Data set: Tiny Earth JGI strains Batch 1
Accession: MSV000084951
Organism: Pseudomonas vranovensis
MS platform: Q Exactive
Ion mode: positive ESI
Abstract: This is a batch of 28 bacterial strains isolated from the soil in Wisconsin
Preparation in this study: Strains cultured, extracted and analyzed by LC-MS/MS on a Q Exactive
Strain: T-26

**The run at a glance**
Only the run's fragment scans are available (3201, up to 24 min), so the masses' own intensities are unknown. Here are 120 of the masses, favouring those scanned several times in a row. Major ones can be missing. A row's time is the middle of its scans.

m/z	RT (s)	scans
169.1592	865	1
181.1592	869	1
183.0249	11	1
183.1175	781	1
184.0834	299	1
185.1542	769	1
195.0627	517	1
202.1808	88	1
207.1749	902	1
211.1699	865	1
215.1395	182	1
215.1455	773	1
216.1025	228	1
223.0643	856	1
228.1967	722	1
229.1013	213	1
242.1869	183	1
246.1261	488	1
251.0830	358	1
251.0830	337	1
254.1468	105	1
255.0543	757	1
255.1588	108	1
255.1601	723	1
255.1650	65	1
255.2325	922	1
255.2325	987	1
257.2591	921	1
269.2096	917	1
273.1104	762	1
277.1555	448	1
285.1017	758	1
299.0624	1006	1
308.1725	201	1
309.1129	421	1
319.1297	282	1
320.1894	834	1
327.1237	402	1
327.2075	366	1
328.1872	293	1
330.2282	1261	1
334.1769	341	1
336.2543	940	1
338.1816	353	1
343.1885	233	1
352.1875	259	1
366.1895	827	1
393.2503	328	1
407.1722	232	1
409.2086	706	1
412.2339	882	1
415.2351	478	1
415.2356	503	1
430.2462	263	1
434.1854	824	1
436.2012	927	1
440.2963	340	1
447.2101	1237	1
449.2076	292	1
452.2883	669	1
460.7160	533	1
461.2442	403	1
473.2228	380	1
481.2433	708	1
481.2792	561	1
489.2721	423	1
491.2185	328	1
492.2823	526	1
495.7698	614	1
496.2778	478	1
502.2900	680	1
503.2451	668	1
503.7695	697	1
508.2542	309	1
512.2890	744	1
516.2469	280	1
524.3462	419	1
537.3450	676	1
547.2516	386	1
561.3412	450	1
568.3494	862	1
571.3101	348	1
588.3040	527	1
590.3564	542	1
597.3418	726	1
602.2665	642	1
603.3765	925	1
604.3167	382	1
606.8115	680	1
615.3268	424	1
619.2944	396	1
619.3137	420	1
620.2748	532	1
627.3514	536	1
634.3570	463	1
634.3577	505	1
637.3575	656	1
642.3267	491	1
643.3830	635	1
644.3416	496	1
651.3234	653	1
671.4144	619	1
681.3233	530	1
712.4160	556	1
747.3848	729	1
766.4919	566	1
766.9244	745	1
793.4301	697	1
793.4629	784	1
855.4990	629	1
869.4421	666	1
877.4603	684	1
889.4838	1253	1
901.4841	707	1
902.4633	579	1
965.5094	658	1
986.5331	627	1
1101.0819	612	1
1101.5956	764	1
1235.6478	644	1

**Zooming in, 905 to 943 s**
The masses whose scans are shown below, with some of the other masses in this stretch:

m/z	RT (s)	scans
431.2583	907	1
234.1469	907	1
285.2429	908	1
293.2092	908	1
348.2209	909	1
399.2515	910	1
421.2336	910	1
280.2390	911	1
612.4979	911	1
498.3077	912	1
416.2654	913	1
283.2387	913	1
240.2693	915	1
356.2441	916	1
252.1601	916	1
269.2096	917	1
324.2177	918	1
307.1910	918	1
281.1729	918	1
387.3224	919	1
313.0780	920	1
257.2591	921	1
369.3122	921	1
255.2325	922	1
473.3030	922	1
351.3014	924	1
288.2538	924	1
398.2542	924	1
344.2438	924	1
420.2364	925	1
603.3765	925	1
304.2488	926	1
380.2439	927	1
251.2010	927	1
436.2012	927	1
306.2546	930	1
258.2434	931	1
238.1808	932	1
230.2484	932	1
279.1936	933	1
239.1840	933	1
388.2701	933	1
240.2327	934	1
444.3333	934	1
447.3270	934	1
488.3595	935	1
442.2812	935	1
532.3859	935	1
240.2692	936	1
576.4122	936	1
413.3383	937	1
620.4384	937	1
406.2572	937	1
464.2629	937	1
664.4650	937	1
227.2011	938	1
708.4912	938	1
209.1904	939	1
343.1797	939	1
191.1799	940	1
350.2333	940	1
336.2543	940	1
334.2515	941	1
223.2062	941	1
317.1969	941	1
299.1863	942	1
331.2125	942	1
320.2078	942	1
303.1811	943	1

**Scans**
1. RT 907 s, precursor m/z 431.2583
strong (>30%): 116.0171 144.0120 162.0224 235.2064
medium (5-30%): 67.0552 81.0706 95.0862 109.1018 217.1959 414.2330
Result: Tentative composition C21H39N2O5S+. Likely class: Carboxylic acids and derivatives.
Peak assignments: 414.2330 = C21H36NO5S+ loss of NH3; 235.2064 = C16H27O+ loss of C5H12N2O4S; 217.1959 = C16H25+; 162.0224 = C5H8NO3S+; 144.0120 = C5H6NO2S+; 116.0171 = C4H6NOS+; 109.1018 = C8H13+; 95.0862 = C7H11+; 81.0706 = C6H9+; 67.0552 = C5H7+

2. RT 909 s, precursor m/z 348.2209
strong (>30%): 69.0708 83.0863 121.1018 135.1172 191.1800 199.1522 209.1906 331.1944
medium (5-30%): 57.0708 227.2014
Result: Composition C17H34NO4S+; not identified further.
Peak assignments: 331.1944 = C17H31O4S+ loss of NH3; 227.2014 = C14H27O2+ loss of C3H7NO2S; 209.1906 = C14H25O+ loss of C3H9NO3S; 199.1522 = C12H23S+ loss of C5H11NO4; 191.1800 = C14H23+; 135.1172 = C10H15+; 121.1018 = C9H13+; 83.0863 = C6H11+; 69.0708 = C5H9+; 57.0708 = C4H9+

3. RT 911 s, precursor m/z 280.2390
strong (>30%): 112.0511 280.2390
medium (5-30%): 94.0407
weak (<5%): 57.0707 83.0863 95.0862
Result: C16H30N3O+; most likely C16H29N3O as [M+H]+. No structure assigned.
Peak assignments: 280.2390 = C16H30N3O+ (precursor); 112.0511 = C4H6N3O+ loss of C12H24; 95.0862 = C7H11+ loss of C9H19N3O; 94.0407 = C4H4N3+ loss of C12H26O; 83.0863 = C6H11+ loss of C10H19N3O; 57.0707 = C4H9+

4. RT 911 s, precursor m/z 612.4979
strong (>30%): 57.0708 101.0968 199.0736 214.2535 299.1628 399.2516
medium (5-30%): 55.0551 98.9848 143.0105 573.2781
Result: Ranked ion formulas (unconfirmed): C32H71NO7P+ 0.19. Low-mass fragments fit 101.0968 C6H13O+.

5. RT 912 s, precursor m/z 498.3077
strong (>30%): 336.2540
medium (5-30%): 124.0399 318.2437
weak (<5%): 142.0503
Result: C26H44NO8+; most likely C26H43NO8 as [M+H]+. No structure assigned.
Peak assignments: 336.2540 = C20H34NO3+ loss of C6H10O5; 318.2437 = C20H32NO2+ loss of C6H12O6; 142.0503 = C6H8NO3+; 124.0399 = C6H6NO2+

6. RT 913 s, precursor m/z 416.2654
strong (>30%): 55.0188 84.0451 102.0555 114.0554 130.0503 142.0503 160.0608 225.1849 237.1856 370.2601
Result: Composition C21H38NO7+; not identified further. Likely class: Carboxylic acids and derivatives.
Peak assignments: 370.2601 = C20H36NO5+ loss of CH2O2; 237.1856 = C15H25O2+ loss of C6H13NO5; 225.1849 = C14H25O2+ loss of C7H13NO5; 160.0608 = C6H10NO4+; 142.0503 = C6H8NO3+; 130.0503 = C5H8NO3+; 114.0554 = C5H8NO2+; 102.0555 = C4H8NO2+; 84.0451 = C4H6NO+; 55.0188 = C3H3O+

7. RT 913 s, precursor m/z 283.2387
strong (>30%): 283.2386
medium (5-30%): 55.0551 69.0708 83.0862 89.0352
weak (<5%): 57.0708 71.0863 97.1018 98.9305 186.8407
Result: C16H31N2O2+; most likely C16H30N2O2 as [M+H]+. No structure assigned.
Peak assignments: 283.2386 = C16H31N2O2+ (precursor); 97.1018 = C7H13+ loss of C9H18N2O2; 89.0352 = C2H5N2O2+ loss of C14H26; 83.0862 = C6H11+; 71.0863 = C5H11+; 69.0708 = C5H9+; 57.0708 = C4H9+; 55.0551 = C4H7+

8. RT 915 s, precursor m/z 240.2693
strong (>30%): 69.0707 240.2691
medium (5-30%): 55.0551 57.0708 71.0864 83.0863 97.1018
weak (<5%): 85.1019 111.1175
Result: Composition C16H34N+; not identified further.
Peak assignments: 240.2691 = C16H34N+ (precursor); 111.1175 = C8H15+ loss of C8H19N; 97.1018 = C7H13+ loss of C9H21N; 85.1019 = C6H13+ loss of C10H21N; 83.0863 = C6H11+ loss of C10H23N; 71.0864 = C5H11+ loss of C11H23N; 69.0707 = C5H9+ loss of C11H25N; 57.0708 = C4H9+ loss of C12H25N; 55.0551 = C4H7+ loss of C12H27N

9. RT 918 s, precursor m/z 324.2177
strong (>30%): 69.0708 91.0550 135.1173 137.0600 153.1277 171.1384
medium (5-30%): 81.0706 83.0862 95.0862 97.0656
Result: C18H30NO4+; most likely C18H26O4 as [M+NH4]+. No structure assigned. Likely class: Fatty Acyls.
Peak assignments: 171.1384 = C10H19O2+ loss of C8H11NO2; 153.1277 = C10H17O+ loss of C8H13NO3; 137.0600 = C8H9O2+ loss of C10H21NO2; 135.1173 = C10H15+ loss of C8H15NO4; 97.0656 = C6H9O+; 95.0862 = C7H11+; 91.0550 = C7H7+; 83.0862 = C6H11+; 81.0706 = C6H9+; 69.0708 = C5H9+

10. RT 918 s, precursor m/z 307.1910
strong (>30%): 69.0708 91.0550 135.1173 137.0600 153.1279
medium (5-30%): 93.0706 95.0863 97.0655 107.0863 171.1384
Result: Comes out with scan 9, and together they fit one molecule, C18H26O4, as [M+NH4]+ there and [M+H]+ here. The ion is then C18H27O4+.
Peak assignments: 171.1384 = C10H19O2+ loss of C8H8O2; 153.1279 = C10H17O+ loss of C8H10O3; 137.0600 = C8H9O2+ loss of C10H18O2; 135.1173 = C10H15+ loss of C8H12O4; 107.0863 = C8H11+; 97.0655 = C6H9O+; 95.0863 = C7H11+; 93.0706 = C7H9+; 91.0550 = C7H7+; 69.0708 = C5H9+

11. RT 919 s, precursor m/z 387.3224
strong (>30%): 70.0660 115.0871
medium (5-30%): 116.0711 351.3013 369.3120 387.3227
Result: [M+H]+ of C21H42N2O4; probably 3-hydroxyhexadecanoyl ornithine, CCCCCCCCCCCCCC(O)CC(=O)NC(CCCN)C(=O)O or a near isomer.
Chance of each structure for C21H42N2O4 [M+H]+: 3-hydroxyhexadecanoyl ornithine, CCCCCCCCCCCCCC(O)CC(=O)NC(CCCN)C(=O)O: 0.38; none of these: 0.62
Peak assignments: 387.3227 = C21H43N2O4+ (precursor); 369.3120 = C21H41N2O3+ loss of H2O; 351.3013 = C21H39N2O2+ loss of 2 H2O; 116.0711 = C5H10NO2+; 115.0871 = C5H11N2O+; 70.0660 = C4H8N+

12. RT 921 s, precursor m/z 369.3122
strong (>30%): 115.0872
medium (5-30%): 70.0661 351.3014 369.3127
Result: Comes out with scan 11, and together they fit one molecule, C21H42N2O4, as [M+H]+ there and [M+H-H2O]+ here. Tentatively 3-hydroxyhexadecanoyl ornithine, CCCCCCCCCCCCCC(O)CC(=O)NC(CCCN)C(=O)O or a related isomer (C21H42N2O4, [M+H-H2O]+). Likely class: Carboxylic acids and derivatives.
Chance of each structure: 3-hydroxyhexadecanoyl ornithine, CCCCCCCCCCCCCC(O)CC(=O)NC(CCCN)C(=O)O as [M+H-H2O]+: 0.06; 3-hydroxy-N-[(3R)-2-oxopiperidin-3-yl]hexadecanamide, CCCCCCCCCCCCCC(O)CC(=O)NC1CCCNC1=O as [M+H]+: 0.05; none of these: 0.89
Peak assignments: 369.3127 = C21H41N2O3+ (precursor); 351.3014 = C21H39N2O2+ loss of H2O; 115.0872 = C5H11N2O+; 70.0661 = C4H8N+

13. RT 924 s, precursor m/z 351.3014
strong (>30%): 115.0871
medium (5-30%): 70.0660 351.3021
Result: Comes out with scan 11, and the two masses fit one molecule, C21H42N2O4, as [M+H]+ there and [M+H-2H2O]+ here. The ion is then C21H39N2O2+.
Peak assignments: 351.3021 = C21H39N2O2+ (precursor); 115.0871 = C5H11N2O+; 70.0660 = C4H8N+

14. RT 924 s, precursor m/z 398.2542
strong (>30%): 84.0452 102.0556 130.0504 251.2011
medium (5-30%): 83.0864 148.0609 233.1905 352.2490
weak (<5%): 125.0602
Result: C21H36NO6+; most likely C21H35NO6 as [M+H]+. No structure assigned. Likely class: Carboxylic acids and derivatives.
Peak assignments: 352.2490 = C20H34NO4+ loss of CH2O2; 251.2011 = C16H27O2+ loss of C5H9NO4; 233.1905 = C16H25O+ loss of C5H11NO5; 148.0609 = C5H10NO4+; 130.0504 = C5H8NO3+; 125.0602 = C7H9O2+; 102.0556 = C4H8NO2+; 84.0452 = C4H6NO+; 83.0864 = C6H11+

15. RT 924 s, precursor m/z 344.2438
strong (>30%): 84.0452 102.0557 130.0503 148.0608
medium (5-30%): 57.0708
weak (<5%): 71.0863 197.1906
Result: C18H34NO5+; most likely C18H33NO5 as [M+H]+. No structure assigned. Likely class: Carboxylic acids and derivatives.
Peak assignments: 197.1906 = C13H25O+ loss of C5H9NO4; 148.0608 = C5H10NO4+ loss of C13H24O; 130.0503 = C5H8NO3+; 102.0557 = C4H8NO2+; 84.0452 = C4H6NO+; 71.0863 = C5H11+; 57.0708 = C4H9+

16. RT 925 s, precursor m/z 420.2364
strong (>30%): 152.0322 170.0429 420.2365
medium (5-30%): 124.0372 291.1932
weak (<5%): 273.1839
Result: Appears at about the same time as scan 14, and together they fit one molecule, C21H35NO6, as [M+H]+ there and [M+Na]+ here. So this ion is probably C21H35NNaO6+.
Peak assignments: 420.2365 = C21H35NNaO6+ (precursor); 291.1932 = C16H28NaO3+ loss of C5H7NO3; 273.1839 = C16H26NaO2+ loss of C5H9NO4; 170.0429 = C5H9NNaO4+; 152.0322 = C5H7NNaO3+; 124.0372 = C4H7NNaO2+

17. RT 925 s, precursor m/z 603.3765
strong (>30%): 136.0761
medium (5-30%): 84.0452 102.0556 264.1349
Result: Tentative composition C32H51N4O7+.
Peak assignments: 264.1349 = C13H18N3O3+; 136.0761 = C8H10NO+; 102.0556 = C4H8NO2+; 84.0452 = C4H6NO+

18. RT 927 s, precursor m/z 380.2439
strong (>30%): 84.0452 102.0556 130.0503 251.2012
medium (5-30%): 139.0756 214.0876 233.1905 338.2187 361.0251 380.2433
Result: Appears at about the same time as scan 14, and the two masses fit one molecule, C21H35NO6, as [M+H]+ there and [M+H-H2O]+ here. So this ion is probably C21H34NO5+.
Peak assignments: 380.2433 = C21H34NO5+ (precursor); 251.2012 = C16H27O2+ loss of C5H7NO3; 233.1905 = C16H25O+ loss of C5H9NO4; 139.0756 = C8H11O2+; 130.0503 = C5H8NO3+; 102.0556 = C4H8NO2+; 84.0452 = C4H6NO+

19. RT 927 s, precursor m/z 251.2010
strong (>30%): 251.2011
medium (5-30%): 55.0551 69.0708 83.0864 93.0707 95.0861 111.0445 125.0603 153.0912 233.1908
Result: C16H27O2+; most likely C16H26O2 as [M+H]+. No structure assigned.
Peak assignments: 251.2011 = C16H27O2+ (precursor); 233.1908 = C16H25O+ loss of H2O; 153.0912 = C9H13O2+ loss of C7H14; 125.0603 = C7H9O2+ loss of C9H18; 111.0445 = C6H7O2+ loss of C10H20; 95.0861 = C7H11+ loss of C9H16O2; 93.0707 = C7H9+ loss of C9H18O2; 83.0864 = C6H11+ loss of C10H16O2; 69.0708 = C5H9+ loss of C11H18O2; 55.0551 = C4H7+ loss of C12H20O2

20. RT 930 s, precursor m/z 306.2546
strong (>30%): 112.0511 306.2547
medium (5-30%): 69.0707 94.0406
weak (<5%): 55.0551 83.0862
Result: Ranked ion formulas (unconfirmed): C18H32N3O+ 0.89. Top candidate: [M+H]+ of C18H31N3O. Assuming C18H32N3O+: assigned ions: 112.0511 C4H6N3O+, 94.0406 C4H4N3+, 83.0862 C6H11+, 69.0707 C5H9+, 55.0551 C4H7+.

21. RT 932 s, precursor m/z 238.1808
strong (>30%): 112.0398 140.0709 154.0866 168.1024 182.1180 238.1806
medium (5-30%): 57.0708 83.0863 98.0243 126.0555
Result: Composition C14H24NO2+; not identified further.
Peak assignments: 238.1806 = C14H24NO2+ (precursor); 182.1180 = C10H16NO2+ loss of C4H8; 168.1024 = C9H14NO2+ loss of C5H10; 154.0866 = C8H12NO2+ loss of C6H12; 140.0709 = C7H10NO2+ loss of C7H14; 126.0555 = C6H8NO2+ loss of C8H16; 112.0398 = C5H6NO2+ loss of C9H18; 98.0243 = C4H4NO2+ loss of C10H20; 83.0863 = C6H11+ loss of C8H13NO2; 57.0708 = C4H9+ loss of C10H15NO2

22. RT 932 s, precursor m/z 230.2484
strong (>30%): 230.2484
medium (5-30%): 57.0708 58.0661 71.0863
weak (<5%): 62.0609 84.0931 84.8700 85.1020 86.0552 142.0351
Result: C14H32NO+; most likely C14H31NO as [M+H]+. No structure assigned.
Peak assignments: 230.2484 = C14H32NO+ (precursor); 85.1020 = C6H13+ loss of C8H19NO; 71.0863 = C5H11+ loss of C9H21NO; 62.0609 = C2H8NO+ loss of C12H24; 58.0661 = C3H8N+ loss of C11H24O; 57.0708 = C4H9+ loss of C10H23NO

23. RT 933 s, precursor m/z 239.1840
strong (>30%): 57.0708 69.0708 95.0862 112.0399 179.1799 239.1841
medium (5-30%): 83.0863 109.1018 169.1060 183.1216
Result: Composition C14H24NO2+; not identified further. The selected precursor is its M+1 isotope peak.

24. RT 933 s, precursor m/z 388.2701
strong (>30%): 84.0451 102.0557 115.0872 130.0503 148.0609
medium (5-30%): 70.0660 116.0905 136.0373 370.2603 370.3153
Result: C20H38NO6+; most likely C20H37NO6 as [M+H]+. No structure assigned.
Peak assignments: 370.2603 = C20H36NO5+ loss of H2O; 148.0609 = C5H10NO4+; 130.0503 = C5H8NO3+; 102.0557 = C4H8NO2+; 84.0451 = C4H6NO+; 70.0660 = C4H8N+

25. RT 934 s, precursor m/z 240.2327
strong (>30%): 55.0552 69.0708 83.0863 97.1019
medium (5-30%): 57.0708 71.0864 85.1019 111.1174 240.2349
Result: Composition C15H30NO+; not identified further.
Peak assignments: 240.2349 = C15H30NO+ (precursor); 111.1174 = C8H15+ loss of C7H15NO; 97.1019 = C7H13+ loss of C8H17NO; 85.1019 = C6H13+ loss of C9H17NO; 83.0863 = C6H11+ loss of C9H19NO; 71.0864 = C5H11+ loss of C10H19NO; 69.0708 = C5H9+ loss of C10H21NO; 57.0708 = C4H9+ loss of C11H21NO; 55.0552 = C4H7+ loss of C11H23NO

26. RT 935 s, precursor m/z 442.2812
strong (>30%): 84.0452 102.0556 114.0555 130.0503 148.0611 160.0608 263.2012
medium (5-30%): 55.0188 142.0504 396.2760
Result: C23H40NO7+; most likely C23H39NO7 as [M+H]+. No structure assigned.
Peak assignments: 396.2760 = C22H38NO5+ loss of CH2O2; 263.2012 = C17H27O2+ loss of C6H13NO5; 160.0608 = C6H10NO4+; 148.0611 = C5H10NO4+; 142.0504 = C6H8NO3+; 130.0503 = C5H8NO3+; 114.0555 = C5H8NO2+; 102.0556 = C4H8NO2+; 84.0452 = C4H6NO+; 55.0188 = C3H3O+

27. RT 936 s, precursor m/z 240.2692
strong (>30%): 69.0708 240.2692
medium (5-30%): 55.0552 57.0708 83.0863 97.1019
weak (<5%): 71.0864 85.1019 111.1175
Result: Composition C16H34N+; not identified further.
Peak assignments: 240.2692 = C16H34N+ (precursor); 111.1175 = C8H15+ loss of C8H19N; 97.1019 = C7H13+ loss of C9H21N; 85.1019 = C6H13+ loss of C10H21N; 83.0863 = C6H11+ loss of C10H23N; 71.0864 = C5H11+ loss of C11H23N; 69.0708 = C5H9+ loss of C11H25N; 57.0708 = C4H9+ loss of C12H25N; 55.0552 = C4H7+ loss of C12H27N

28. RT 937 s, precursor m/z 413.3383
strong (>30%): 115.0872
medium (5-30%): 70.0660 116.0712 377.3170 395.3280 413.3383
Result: C23H45N2O4+; most likely C23H44N2O4 as [M+H]+. No structure assigned. Likely class: Carboxylic acids and derivatives.
Peak assignments: 413.3383 = C23H45N2O4+ (precursor); 395.3280 = C23H43N2O3+ loss of H2O; 377.3170 = C23H41N2O2+ loss of 2 H2O; 116.0712 = C5H10NO2+; 115.0872 = C5H11N2O+; 70.0660 = C4H8N+

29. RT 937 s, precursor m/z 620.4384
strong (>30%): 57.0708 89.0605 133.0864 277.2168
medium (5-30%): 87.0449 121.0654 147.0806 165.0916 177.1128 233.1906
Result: C32H62NO10+; most likely C32H58O10 as [M+NH4]+. No structure assigned.
Chance of each structure for C32H58O10 [M+NH4]+: Igepal CA, CC(C)(C)CC(C)(C)c1ccc(OCCOCCOCCOCCOCCOCCOCCOCCOCCO)cc1: 0.48; CCCCCCCCc1ccc(OCCOCCOCCOCCOCCOCCOCCOCCOCCO)cc1: 0.10; none of these: 0.42
Peak assignments: 277.2168 = C18H29O2+; 233.1906 = C16H25O+; 177.1128 = C8H17O4+; 165.0916 = C10H13O2+; 147.0806 = C10H11O+; 133.0864 = C6H13O3+; 121.0654 = C8H9O+; 89.0605 = C4H9O2+; 87.0449 = C4H7O2+; 57.0708 = C4H9+

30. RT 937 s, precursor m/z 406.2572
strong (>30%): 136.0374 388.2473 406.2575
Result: Tentative composition C21H37NNaO5+. This ion alone may not settle the call.
Peak assignments: 406.2575 = C21H37NNaO5+ (precursor); 388.2473 = C21H35NNaO4+ loss of H2O; 136.0374 = C5H7NNaO2+

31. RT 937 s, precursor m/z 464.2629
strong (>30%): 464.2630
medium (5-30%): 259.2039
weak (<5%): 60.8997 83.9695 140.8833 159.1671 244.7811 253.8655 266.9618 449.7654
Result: Comes out with scan 26, and together they fit one molecule, C23H39NO7, as [M+H]+ there and [M+Na]+ here. So this ion is probably C23H39NNaO7+.

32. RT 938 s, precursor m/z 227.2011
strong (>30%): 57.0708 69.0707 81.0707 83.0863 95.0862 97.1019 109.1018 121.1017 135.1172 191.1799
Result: Composition C14H27O2+; not identified further.
Peak assignments: 191.1799 = C14H23+ loss of 2 H2O; 121.1017 = C9H13+; 109.1018 = C8H13+ loss of C6H14O2; 97.1019 = C7H13+ loss of C7H14O2; 95.0862 = C7H11+ loss of C7H16O2; 83.0863 = C6H11+ loss of C8H16O2; 81.0707 = C6H9+ loss of C8H18O2; 69.0707 = C5H9+ loss of C9H18O2; 57.0708 = C4H9+ loss of C10H18O2

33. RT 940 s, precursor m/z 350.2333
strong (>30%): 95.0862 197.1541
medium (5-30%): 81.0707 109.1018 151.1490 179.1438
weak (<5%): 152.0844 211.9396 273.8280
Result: C20H32NO4+; most likely C20H28O4 as [M+NH4]+. No structure assigned.
Peak assignments: 197.1541 = C12H21O2+ loss of C8H11NO2; 179.1438 = C12H19O+ loss of C8H13NO3; 151.1490 = C11H19+ loss of C9H13NO4; 109.1018 = C8H13+; 95.0862 = C7H11+; 81.0707 = C6H9+

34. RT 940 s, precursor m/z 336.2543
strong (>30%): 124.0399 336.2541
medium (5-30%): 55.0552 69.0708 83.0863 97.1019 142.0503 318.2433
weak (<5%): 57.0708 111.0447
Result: Composition C20H34NO3+; not identified further.
Peak assignments: 336.2541 = C20H34NO3+ (precursor); 318.2433 = C20H32NO2+ loss of H2O; 142.0503 = C6H8NO3+ loss of C14H26; 124.0399 = C6H6NO2+; 111.0447 = C6H7O2+; 97.1019 = C7H13+; 83.0863 = C6H11+; 69.0708 = C5H9+; 57.0708 = C4H9+; 55.0552 = C4H7+

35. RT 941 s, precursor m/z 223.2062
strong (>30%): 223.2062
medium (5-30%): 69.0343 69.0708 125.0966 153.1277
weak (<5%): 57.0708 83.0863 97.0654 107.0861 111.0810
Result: C15H27O+; most likely C15H26O as [M+H]+. No structure assigned.
Chance of each structure for C15H26O [M+H]+: 3-heptyl-5,5-dimethylcyclohex-2-en-1-one, CCCCCCCC1=CC(=O)CC(C)(C)C1: 0.43; none of these: 0.57
Peak assignments: 223.2062 = C15H27O+ (precursor); 153.1277 = C10H17O+ loss of C5H10; 125.0966 = C8H13O+ loss of C7H14; 111.0810 = C7H11O+ loss of C8H16; 107.0861 = C8H11+ loss of C7H16O; 97.0654 = C6H9O+ loss of C9H18; 83.0863 = C6H11+ loss of C9H16O; 69.0708 = C5H9+ loss of C10H18O; 69.0343 = C4H5O+ loss of C11H22; 57.0708 = C4H9+ loss of C11H18O

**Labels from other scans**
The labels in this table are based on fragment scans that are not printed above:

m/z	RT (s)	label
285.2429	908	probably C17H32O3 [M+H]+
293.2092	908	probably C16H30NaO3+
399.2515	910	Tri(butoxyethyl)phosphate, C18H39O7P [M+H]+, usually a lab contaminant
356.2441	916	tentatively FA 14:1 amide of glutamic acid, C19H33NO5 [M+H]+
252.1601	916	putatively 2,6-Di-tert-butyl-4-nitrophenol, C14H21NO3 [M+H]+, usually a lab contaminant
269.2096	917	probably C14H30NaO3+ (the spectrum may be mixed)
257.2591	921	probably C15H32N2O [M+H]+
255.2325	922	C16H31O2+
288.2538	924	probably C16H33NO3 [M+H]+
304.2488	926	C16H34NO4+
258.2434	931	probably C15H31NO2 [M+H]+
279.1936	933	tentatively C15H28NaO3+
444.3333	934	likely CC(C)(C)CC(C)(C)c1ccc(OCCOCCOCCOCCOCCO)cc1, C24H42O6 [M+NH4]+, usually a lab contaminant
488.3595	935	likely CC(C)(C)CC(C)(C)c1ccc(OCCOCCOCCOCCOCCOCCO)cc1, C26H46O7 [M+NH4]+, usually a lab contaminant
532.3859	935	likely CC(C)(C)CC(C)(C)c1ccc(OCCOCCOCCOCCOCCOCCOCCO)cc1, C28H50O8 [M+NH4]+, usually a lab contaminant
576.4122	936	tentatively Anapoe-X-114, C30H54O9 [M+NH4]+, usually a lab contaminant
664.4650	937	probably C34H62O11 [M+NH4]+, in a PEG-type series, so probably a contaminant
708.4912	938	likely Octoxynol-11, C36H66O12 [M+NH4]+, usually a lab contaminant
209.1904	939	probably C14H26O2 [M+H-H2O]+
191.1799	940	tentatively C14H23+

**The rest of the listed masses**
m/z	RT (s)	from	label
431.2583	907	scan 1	tentatively C21H39N2O5S+
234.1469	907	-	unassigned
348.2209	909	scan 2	C17H34NO4S+
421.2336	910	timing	probably [M+Na]+ of the molecule that gives 399.2515 (Tri(butoxyethyl)phosphate), usually a lab contaminant
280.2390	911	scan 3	probably C16H29N3O [M+H]+
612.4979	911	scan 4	unassigned
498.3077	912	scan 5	probably C26H43NO8 [M+H]+
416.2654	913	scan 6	C21H38NO7+
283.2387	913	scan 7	probably C16H30N2O2 [M+H]+
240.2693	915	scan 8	C16H34N+
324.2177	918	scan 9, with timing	probably [M+NH4]+ of the molecule that gives 307.1910 (C18H26O4)
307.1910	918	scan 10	probably C18H26O4 [M+H]+
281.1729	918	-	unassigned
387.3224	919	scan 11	likely 3-hydroxyhexadecanoyl ornithine or an isomer, C21H42N2O4 [M+H]+
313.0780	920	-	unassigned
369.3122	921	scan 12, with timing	probably [M+H-H2O]+ of the molecule that gives 387.3224 (likely 3-hydroxyhexadecanoyl ornithine or an isomer)
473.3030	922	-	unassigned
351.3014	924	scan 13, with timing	probably [M+H-2H2O]+ of the molecule that gives 387.3224 (likely 3-hydroxyhexadecanoyl ornithine or an isomer)
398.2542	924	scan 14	probably C21H35NO6 [M+H]+
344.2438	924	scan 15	probably C18H33NO5 [M+H]+
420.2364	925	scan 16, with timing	probably [M+Na]+ of the molecule that gives 398.2542 (C21H35NO6)
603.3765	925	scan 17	tentatively C32H51N4O7+
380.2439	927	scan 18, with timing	probably [M+H-H2O]+ of the molecule that gives 398.2542 (C21H35NO6)
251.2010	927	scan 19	probably C16H26O2 [M+H]+
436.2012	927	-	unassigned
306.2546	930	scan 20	unassigned
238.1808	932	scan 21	C14H24NO2+
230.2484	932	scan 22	probably C14H31NO [M+H]+
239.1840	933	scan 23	perhaps an isotope peak of C14H24NO2+
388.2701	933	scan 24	probably C20H37NO6 [M+H]+
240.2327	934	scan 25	C15H30NO+
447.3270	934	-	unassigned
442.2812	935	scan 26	probably C23H39NO7 [M+H]+
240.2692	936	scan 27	C16H34N+
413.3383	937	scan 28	probably C23H44N2O4 [M+H]+
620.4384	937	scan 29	probably C32H58O10 [M+NH4]+, in a PEG-type series, so probably a contaminant
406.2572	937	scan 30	tentatively C21H37NNaO5+
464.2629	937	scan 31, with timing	probably [M+Na]+ of the molecule that gives 442.2812 (C23H39NO7)
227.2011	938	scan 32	C14H27O2+
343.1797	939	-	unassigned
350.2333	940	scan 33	probably C20H28O4 [M+NH4]+
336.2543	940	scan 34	C20H34NO3+
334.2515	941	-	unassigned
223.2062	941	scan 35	probably C15H26O [M+H]+
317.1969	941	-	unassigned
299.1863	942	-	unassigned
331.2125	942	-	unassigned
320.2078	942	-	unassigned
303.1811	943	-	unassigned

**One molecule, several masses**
- At 910 s, 2 masses probably come from one molecule, Tri(butoxyethyl)phosphate (C18H39O7P), usually a lab contaminant: 399.2515 [M+H]+ and 421.2336 [M+Na]+.
- At 918 s, 2 masses probably come from one molecule, C18H26O4: 307.1910 [M+H]+ and 324.2177 [M+NH4]+.
- At 919 s, 3 masses probably come from one molecule, likely 3-hydroxyhexadecanoyl ornithine or an isomer (C21H42N2O4): 387.3224 [M+H]+, 369.3122 [M+H-H2O]+ and 351.3014 [M+H-2H2O]+.
- At 924 s, 3 masses probably come from one molecule, C21H35NO6: 398.2542 [M+H]+, 420.2364 [M+Na]+ and 380.2439 [M+H-H2O]+.
- At 935 s, 2 masses probably come from one molecule, C23H39NO7: 442.2812 [M+H]+ and 464.2629 [M+Na]+.